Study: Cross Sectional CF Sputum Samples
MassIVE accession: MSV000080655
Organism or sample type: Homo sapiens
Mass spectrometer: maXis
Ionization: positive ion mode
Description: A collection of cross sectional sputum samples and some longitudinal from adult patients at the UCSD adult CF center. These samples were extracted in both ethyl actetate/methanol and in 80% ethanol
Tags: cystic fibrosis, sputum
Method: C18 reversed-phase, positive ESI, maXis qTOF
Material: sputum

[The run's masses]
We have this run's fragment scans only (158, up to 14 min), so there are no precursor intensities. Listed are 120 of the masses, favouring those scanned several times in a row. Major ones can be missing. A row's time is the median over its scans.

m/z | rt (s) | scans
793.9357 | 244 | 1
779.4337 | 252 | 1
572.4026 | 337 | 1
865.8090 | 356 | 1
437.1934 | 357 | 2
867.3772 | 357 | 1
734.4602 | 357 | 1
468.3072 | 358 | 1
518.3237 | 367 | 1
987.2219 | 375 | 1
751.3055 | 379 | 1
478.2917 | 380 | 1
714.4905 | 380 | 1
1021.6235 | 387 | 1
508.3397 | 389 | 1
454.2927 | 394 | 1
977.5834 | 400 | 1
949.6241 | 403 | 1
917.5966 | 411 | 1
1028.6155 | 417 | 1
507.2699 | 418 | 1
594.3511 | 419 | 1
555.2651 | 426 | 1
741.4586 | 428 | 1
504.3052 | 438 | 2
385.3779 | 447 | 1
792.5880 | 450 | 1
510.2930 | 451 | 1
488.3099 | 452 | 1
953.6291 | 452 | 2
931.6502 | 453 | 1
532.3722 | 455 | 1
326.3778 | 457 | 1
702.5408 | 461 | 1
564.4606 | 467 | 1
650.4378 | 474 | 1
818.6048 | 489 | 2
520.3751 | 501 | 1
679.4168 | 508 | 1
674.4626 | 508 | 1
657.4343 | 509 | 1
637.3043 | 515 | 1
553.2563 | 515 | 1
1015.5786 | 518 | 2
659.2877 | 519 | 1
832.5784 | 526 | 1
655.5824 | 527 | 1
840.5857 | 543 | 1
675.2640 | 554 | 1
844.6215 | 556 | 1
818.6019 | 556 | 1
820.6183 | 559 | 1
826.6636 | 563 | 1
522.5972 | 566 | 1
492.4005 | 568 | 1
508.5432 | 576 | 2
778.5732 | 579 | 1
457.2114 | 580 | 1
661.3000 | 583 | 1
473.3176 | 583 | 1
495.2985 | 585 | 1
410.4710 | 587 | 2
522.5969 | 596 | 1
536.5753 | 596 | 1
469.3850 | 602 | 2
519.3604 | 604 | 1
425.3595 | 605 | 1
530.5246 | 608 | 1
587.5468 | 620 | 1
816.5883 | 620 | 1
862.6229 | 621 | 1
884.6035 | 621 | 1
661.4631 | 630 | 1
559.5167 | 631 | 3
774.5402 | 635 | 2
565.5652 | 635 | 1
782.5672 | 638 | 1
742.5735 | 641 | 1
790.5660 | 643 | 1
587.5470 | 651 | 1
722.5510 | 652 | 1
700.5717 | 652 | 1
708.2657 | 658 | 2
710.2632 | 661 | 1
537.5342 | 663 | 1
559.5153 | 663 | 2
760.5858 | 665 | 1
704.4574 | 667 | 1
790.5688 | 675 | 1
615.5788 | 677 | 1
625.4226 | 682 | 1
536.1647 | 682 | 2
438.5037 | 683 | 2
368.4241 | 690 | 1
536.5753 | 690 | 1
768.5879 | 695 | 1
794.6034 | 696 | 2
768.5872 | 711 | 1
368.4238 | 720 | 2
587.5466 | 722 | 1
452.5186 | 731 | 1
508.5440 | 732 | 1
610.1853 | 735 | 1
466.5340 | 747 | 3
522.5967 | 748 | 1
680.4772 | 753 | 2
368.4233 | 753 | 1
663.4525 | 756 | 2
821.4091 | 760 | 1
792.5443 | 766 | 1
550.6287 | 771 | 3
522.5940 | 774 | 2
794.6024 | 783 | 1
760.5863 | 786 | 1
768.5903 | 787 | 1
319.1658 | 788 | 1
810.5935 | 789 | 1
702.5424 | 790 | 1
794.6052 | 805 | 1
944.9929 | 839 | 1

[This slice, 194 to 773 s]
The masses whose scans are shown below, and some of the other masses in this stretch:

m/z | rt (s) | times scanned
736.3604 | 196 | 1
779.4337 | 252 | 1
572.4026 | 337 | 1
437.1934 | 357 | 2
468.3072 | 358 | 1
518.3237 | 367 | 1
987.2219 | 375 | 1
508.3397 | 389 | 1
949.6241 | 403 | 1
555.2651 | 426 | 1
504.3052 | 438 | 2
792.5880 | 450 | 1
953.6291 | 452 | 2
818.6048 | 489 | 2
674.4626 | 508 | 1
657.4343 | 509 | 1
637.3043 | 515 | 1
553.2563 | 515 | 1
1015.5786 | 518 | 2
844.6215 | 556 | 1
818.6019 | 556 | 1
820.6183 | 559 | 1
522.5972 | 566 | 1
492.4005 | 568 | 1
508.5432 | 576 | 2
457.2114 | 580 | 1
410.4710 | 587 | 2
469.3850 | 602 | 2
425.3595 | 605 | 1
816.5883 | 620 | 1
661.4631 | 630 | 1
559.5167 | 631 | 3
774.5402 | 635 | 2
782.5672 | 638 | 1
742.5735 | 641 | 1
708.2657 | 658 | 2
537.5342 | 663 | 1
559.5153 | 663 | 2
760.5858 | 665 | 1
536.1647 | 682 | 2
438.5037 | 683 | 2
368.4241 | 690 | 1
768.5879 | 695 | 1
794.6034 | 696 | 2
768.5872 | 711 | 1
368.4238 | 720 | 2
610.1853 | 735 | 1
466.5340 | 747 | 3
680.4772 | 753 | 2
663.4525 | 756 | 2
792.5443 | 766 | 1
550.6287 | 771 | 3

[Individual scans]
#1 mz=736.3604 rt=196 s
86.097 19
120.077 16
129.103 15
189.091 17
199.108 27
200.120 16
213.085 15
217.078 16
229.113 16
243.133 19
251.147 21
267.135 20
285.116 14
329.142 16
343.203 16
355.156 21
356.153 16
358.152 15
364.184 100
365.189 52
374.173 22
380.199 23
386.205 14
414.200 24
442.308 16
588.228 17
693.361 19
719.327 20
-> Small ions: 129.103 C6H13N2O+, 86.097 C5H12N+. Commonly read as 86.097 (leucine or isoleucine immonium), though other structures fit. No confident formula. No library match.

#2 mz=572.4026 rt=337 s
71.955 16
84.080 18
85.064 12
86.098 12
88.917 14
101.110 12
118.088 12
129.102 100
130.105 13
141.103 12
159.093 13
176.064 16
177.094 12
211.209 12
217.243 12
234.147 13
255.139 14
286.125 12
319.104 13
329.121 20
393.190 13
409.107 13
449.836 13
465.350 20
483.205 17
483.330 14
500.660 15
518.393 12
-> Small ions: 141.103 C7H13N2O+, 84.080 C5H10N+. Commonly read as 84.080 (lysine or pipecolate immonium), though other structures fit. No confident formula. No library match.

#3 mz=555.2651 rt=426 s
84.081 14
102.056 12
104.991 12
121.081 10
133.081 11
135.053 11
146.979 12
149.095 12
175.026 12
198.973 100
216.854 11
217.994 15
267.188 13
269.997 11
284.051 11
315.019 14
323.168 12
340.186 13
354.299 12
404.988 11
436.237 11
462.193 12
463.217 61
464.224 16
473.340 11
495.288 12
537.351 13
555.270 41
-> Small ions: 102.056 C4H8NO2+, 84.081 C5H10N+. No confident formula. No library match.

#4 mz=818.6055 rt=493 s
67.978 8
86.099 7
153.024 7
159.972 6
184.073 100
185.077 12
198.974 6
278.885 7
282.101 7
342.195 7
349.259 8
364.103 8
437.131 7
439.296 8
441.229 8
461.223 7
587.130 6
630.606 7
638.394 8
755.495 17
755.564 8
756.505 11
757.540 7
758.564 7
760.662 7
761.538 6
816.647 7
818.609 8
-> ether phosphatidylcholine; PC O-40:7; C48H84NO7P; [M+H]+. Sum composition; the individual chains are not resolved.

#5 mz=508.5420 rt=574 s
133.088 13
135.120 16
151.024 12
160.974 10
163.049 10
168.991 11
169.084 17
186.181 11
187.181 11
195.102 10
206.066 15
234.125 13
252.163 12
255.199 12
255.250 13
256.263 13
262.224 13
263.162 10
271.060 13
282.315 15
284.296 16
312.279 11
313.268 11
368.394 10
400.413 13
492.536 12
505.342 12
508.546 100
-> Ion formula probably C34H70NO+. This scan alone may not settle the call.

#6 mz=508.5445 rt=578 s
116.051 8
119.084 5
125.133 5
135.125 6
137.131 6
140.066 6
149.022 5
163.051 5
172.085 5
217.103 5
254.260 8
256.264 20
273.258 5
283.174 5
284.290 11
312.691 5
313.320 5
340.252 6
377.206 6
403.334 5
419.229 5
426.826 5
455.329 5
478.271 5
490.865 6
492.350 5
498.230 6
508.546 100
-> Ion formula probably C34H70NO+.

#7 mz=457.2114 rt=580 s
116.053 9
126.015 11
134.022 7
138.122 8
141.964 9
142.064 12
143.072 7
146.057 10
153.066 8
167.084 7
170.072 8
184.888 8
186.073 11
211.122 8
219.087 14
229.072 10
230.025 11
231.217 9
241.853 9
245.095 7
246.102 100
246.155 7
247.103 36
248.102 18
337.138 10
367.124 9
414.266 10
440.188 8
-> Formula candidates: C20H33N4O6S+ 0.25. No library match.

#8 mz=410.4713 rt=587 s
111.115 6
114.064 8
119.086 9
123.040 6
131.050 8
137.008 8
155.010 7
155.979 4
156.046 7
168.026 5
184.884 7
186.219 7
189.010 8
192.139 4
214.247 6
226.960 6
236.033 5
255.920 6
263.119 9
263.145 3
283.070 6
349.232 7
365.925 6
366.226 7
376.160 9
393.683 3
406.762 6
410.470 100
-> Ion formula probably C28H60N+.

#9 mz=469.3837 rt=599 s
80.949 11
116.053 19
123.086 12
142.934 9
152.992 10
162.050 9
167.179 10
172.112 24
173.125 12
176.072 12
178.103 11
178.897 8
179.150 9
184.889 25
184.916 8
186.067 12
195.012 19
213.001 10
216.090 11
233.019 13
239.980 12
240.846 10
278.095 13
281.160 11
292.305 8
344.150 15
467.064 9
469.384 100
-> Small ions: 172.112 C12H14N+, 167.179 C12H23+. No confident formula. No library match.

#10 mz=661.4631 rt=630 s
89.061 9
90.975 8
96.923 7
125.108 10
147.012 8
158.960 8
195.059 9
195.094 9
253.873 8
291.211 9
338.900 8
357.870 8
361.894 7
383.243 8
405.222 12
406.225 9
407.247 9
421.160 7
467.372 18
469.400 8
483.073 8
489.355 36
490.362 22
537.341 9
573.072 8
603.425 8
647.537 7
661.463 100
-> Small ions: 125.108 C7H13N2+, 89.061 C4H9O2+. Commonly read as 89.061 (polyethylene glycol unit), though other structures fit. No confident formula. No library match.

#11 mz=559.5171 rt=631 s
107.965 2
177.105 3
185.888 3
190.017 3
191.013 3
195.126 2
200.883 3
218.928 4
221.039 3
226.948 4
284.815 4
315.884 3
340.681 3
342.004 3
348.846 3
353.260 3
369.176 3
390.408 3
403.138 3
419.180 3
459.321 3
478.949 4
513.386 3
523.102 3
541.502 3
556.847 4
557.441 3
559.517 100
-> Ion formula probably C34H68N2NaO2+. This ion alone may not settle the call.

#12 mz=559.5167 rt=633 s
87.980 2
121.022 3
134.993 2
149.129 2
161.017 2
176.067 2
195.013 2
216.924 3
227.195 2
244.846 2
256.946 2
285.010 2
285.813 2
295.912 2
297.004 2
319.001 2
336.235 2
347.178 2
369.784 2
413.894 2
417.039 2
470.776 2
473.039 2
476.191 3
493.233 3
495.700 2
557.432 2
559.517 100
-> Ion formula probably C34H68N2NaO2+. This ion alone may not settle the call.

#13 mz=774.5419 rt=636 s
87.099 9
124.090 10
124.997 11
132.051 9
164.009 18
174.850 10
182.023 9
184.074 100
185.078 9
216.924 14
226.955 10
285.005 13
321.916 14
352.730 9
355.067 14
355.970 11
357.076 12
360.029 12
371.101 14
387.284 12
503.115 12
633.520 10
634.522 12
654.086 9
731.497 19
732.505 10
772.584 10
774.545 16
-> Ion formula probably C45H77NO7P+.

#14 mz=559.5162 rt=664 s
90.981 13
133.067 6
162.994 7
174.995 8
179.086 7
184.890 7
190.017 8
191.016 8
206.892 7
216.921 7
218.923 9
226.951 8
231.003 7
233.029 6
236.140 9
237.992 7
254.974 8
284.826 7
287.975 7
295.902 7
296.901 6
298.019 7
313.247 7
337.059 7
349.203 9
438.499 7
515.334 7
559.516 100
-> Ion formula probably C34H68N2NaO2+. This ion alone may not settle the call.

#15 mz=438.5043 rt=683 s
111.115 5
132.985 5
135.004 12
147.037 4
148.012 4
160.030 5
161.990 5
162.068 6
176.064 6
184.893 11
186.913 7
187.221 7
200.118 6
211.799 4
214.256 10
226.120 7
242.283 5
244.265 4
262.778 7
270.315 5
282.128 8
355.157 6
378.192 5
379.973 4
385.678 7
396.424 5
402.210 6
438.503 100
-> Ion formula probably C30H64N+. This scan alone may not settle the call.

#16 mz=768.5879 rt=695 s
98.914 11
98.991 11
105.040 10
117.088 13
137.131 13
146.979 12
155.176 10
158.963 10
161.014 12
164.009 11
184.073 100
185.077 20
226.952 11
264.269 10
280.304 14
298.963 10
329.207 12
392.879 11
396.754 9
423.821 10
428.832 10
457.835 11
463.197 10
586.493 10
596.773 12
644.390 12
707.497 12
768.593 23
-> Ion formula probably C44H83NO7P+.

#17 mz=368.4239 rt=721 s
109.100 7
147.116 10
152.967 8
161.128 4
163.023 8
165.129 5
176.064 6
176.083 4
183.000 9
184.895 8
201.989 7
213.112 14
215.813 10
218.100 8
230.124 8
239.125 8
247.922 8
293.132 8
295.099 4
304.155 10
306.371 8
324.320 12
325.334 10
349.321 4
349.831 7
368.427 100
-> Ion formula probably C25H54N+.

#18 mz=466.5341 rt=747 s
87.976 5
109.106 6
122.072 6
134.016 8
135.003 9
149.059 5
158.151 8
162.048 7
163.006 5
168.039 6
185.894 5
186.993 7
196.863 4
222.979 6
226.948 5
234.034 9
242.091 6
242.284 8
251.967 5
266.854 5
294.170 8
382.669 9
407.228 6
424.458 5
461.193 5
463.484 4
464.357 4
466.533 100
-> Ion formula probably C32H68N+.

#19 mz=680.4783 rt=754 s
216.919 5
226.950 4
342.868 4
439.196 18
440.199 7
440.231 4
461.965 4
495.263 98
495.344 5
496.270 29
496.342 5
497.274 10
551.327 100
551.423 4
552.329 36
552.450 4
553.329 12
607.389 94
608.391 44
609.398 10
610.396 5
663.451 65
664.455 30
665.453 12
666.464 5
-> Likely Tris(2,4-di-tert-butylphenyl)phosphate, CC(C)(C)c1ccc(OP(=O)(Oc2ccc(C(C)(C)C)cc2C(C)(C)C)Oc2ccc(C(C)(C)C)cc2C(C)(C)C)c(C(C)(C)C)c1 (C42H63O4P, [M+NH4]+). Confidence 0.82. Likely class: Organic phosphoric acids and derivatives.
Annotated peaks:
495.263 = C30H40O4P+
496.270 = C30H41O4P+•
551.327 = C34H48O4P+
607.389 = C38H56O4P+ (loss of C4H11N)
663.451 = C42H64O4P+ (loss of NH3)
666.464 = C41H65NO4P+ (loss of CH2)
Structure candidates for C42H63O4P [M+NH4]+, most likely first:
Tris(2,4-di-tert-butylphenyl)phosphate, CC(C)(C)c1ccc(OP(=O)(Oc2ccc(C(C)(C)C)cc2C(C)(C)C)Oc2ccc(C(C)(C)C)cc2C(C)(C)C)c(C(C)(C)C)c1 0.82
other 0.18

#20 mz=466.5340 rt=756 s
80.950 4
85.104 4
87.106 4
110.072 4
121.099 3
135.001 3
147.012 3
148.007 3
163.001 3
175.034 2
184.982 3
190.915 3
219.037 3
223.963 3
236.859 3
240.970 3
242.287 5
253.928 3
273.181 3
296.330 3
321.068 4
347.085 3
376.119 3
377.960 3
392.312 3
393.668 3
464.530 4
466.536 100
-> Ion formula probably C32H68N+.

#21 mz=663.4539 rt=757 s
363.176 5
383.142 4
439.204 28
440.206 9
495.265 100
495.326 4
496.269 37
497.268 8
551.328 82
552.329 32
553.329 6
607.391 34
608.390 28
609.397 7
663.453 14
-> Comes out with scan 19, and together they fit one molecule, C42H63O4P, as [M+NH4]+ there and [M+H]+ here. Putatively Tris(2,4-di-tert-butylphenyl)phosphate (C42H63O4P, [M+H]+): CC(C)(C)c1ccc(OP(=O)(Oc2ccc(C(C)(C)C)cc2C(C)(C)C)Oc2ccc(C(C)(C)C)cc2C(C)(C)C)c(C(C)(C)C)c1. Compound class: Organic acids and derivatives / Organic phosphoric acids and derivatives.
Annotated peaks:
383.142 = C22H24O4P+
439.204 = C26H32O4P+
495.265 = C30H40O4P+
551.328 = C34H48O4P+
607.391 = C38H56O4P+ (loss of C4H8)
663.453 = C42H64O4P+ precursor

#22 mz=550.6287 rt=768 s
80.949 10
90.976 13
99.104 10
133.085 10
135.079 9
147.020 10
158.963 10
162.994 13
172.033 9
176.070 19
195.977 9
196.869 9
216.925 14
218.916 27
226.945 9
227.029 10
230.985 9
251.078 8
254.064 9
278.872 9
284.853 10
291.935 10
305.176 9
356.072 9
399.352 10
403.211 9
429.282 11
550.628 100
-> Ion formula probably C38H80N+. This scan alone may not settle the call. Much of the strong signal is not assigned to this ion.

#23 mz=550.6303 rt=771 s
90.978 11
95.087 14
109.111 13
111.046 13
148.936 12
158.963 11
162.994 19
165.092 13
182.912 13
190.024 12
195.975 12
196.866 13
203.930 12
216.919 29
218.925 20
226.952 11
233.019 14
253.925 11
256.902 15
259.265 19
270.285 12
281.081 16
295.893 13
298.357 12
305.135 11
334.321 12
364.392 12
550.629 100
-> Ion formula probably C38H80N+. This scan alone may not settle the call. Much of the strong signal is not assigned to this ion.

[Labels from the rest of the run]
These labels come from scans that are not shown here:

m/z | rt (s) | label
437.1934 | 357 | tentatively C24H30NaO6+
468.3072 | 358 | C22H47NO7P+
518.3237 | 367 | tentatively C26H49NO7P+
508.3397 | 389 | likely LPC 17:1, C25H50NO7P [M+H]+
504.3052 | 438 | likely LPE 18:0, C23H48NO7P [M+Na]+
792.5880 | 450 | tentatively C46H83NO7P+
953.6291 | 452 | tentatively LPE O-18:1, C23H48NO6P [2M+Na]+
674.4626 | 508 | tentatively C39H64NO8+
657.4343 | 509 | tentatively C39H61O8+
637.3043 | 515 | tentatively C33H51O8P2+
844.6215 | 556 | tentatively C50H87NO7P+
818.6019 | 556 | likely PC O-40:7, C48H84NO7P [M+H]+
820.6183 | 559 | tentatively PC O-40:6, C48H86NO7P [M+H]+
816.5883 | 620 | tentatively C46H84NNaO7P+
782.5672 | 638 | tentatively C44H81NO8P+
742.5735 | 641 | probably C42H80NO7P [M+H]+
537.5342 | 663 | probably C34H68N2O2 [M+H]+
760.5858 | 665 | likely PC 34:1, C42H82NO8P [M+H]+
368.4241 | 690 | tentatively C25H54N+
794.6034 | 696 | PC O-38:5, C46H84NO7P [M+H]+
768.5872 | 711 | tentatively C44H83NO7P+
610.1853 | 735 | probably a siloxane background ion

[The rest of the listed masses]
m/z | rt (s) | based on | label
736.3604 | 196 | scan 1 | unknown
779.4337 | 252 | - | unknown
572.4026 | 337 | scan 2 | unknown
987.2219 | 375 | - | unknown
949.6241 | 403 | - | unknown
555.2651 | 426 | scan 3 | unknown
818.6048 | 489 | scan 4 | PC O-40:7, C48H84NO7P [M+H]+
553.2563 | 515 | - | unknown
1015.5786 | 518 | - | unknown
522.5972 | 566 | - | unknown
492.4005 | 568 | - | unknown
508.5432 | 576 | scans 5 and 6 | tentatively C34H70NO+
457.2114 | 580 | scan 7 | unknown
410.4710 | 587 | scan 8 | tentatively C28H60N+
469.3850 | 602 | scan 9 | unknown
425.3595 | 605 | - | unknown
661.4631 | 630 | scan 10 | unknown
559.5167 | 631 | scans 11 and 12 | tentatively C34H68N2NaO2+
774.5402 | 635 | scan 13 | tentatively C45H77NO7P+
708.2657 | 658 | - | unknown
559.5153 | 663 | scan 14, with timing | probably [M+Na]+ of the molecule that gives 537.5342 (C34H68N2O2)
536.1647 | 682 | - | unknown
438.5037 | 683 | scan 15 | tentatively C30H64N+
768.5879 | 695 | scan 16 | tentatively C44H83NO7P+
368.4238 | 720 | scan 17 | tentatively C25H54N+
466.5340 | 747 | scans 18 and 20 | tentatively C32H68N+
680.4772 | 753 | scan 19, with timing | probably [M+NH4]+ of the molecule that gives 663.4525 (putatively Tris(2,4-di-tert-butylphenyl)phosphate), usually a lab contaminant
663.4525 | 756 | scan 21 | putatively Tris(2,4-di-tert-butylphenyl)phosphate, C42H63O4P [M+H]+, usually a lab contaminant
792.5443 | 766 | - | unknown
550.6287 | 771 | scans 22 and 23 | tentatively C38H80N+ (the spectrum may be mixed)

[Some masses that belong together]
- At 663 s, 2 masses probably come from one molecule, C34H68N2O2: 537.5342 [M+H]+ and 559.5153 [M+Na]+.
- At 756 s, 2 masses probably come from one molecule, putatively Tris(2,4-di-tert-butylphenyl)phosphate (C42H63O4P), usually a lab contaminant: 663.4525 [M+H]+ and 680.4772 [M+NH4]+.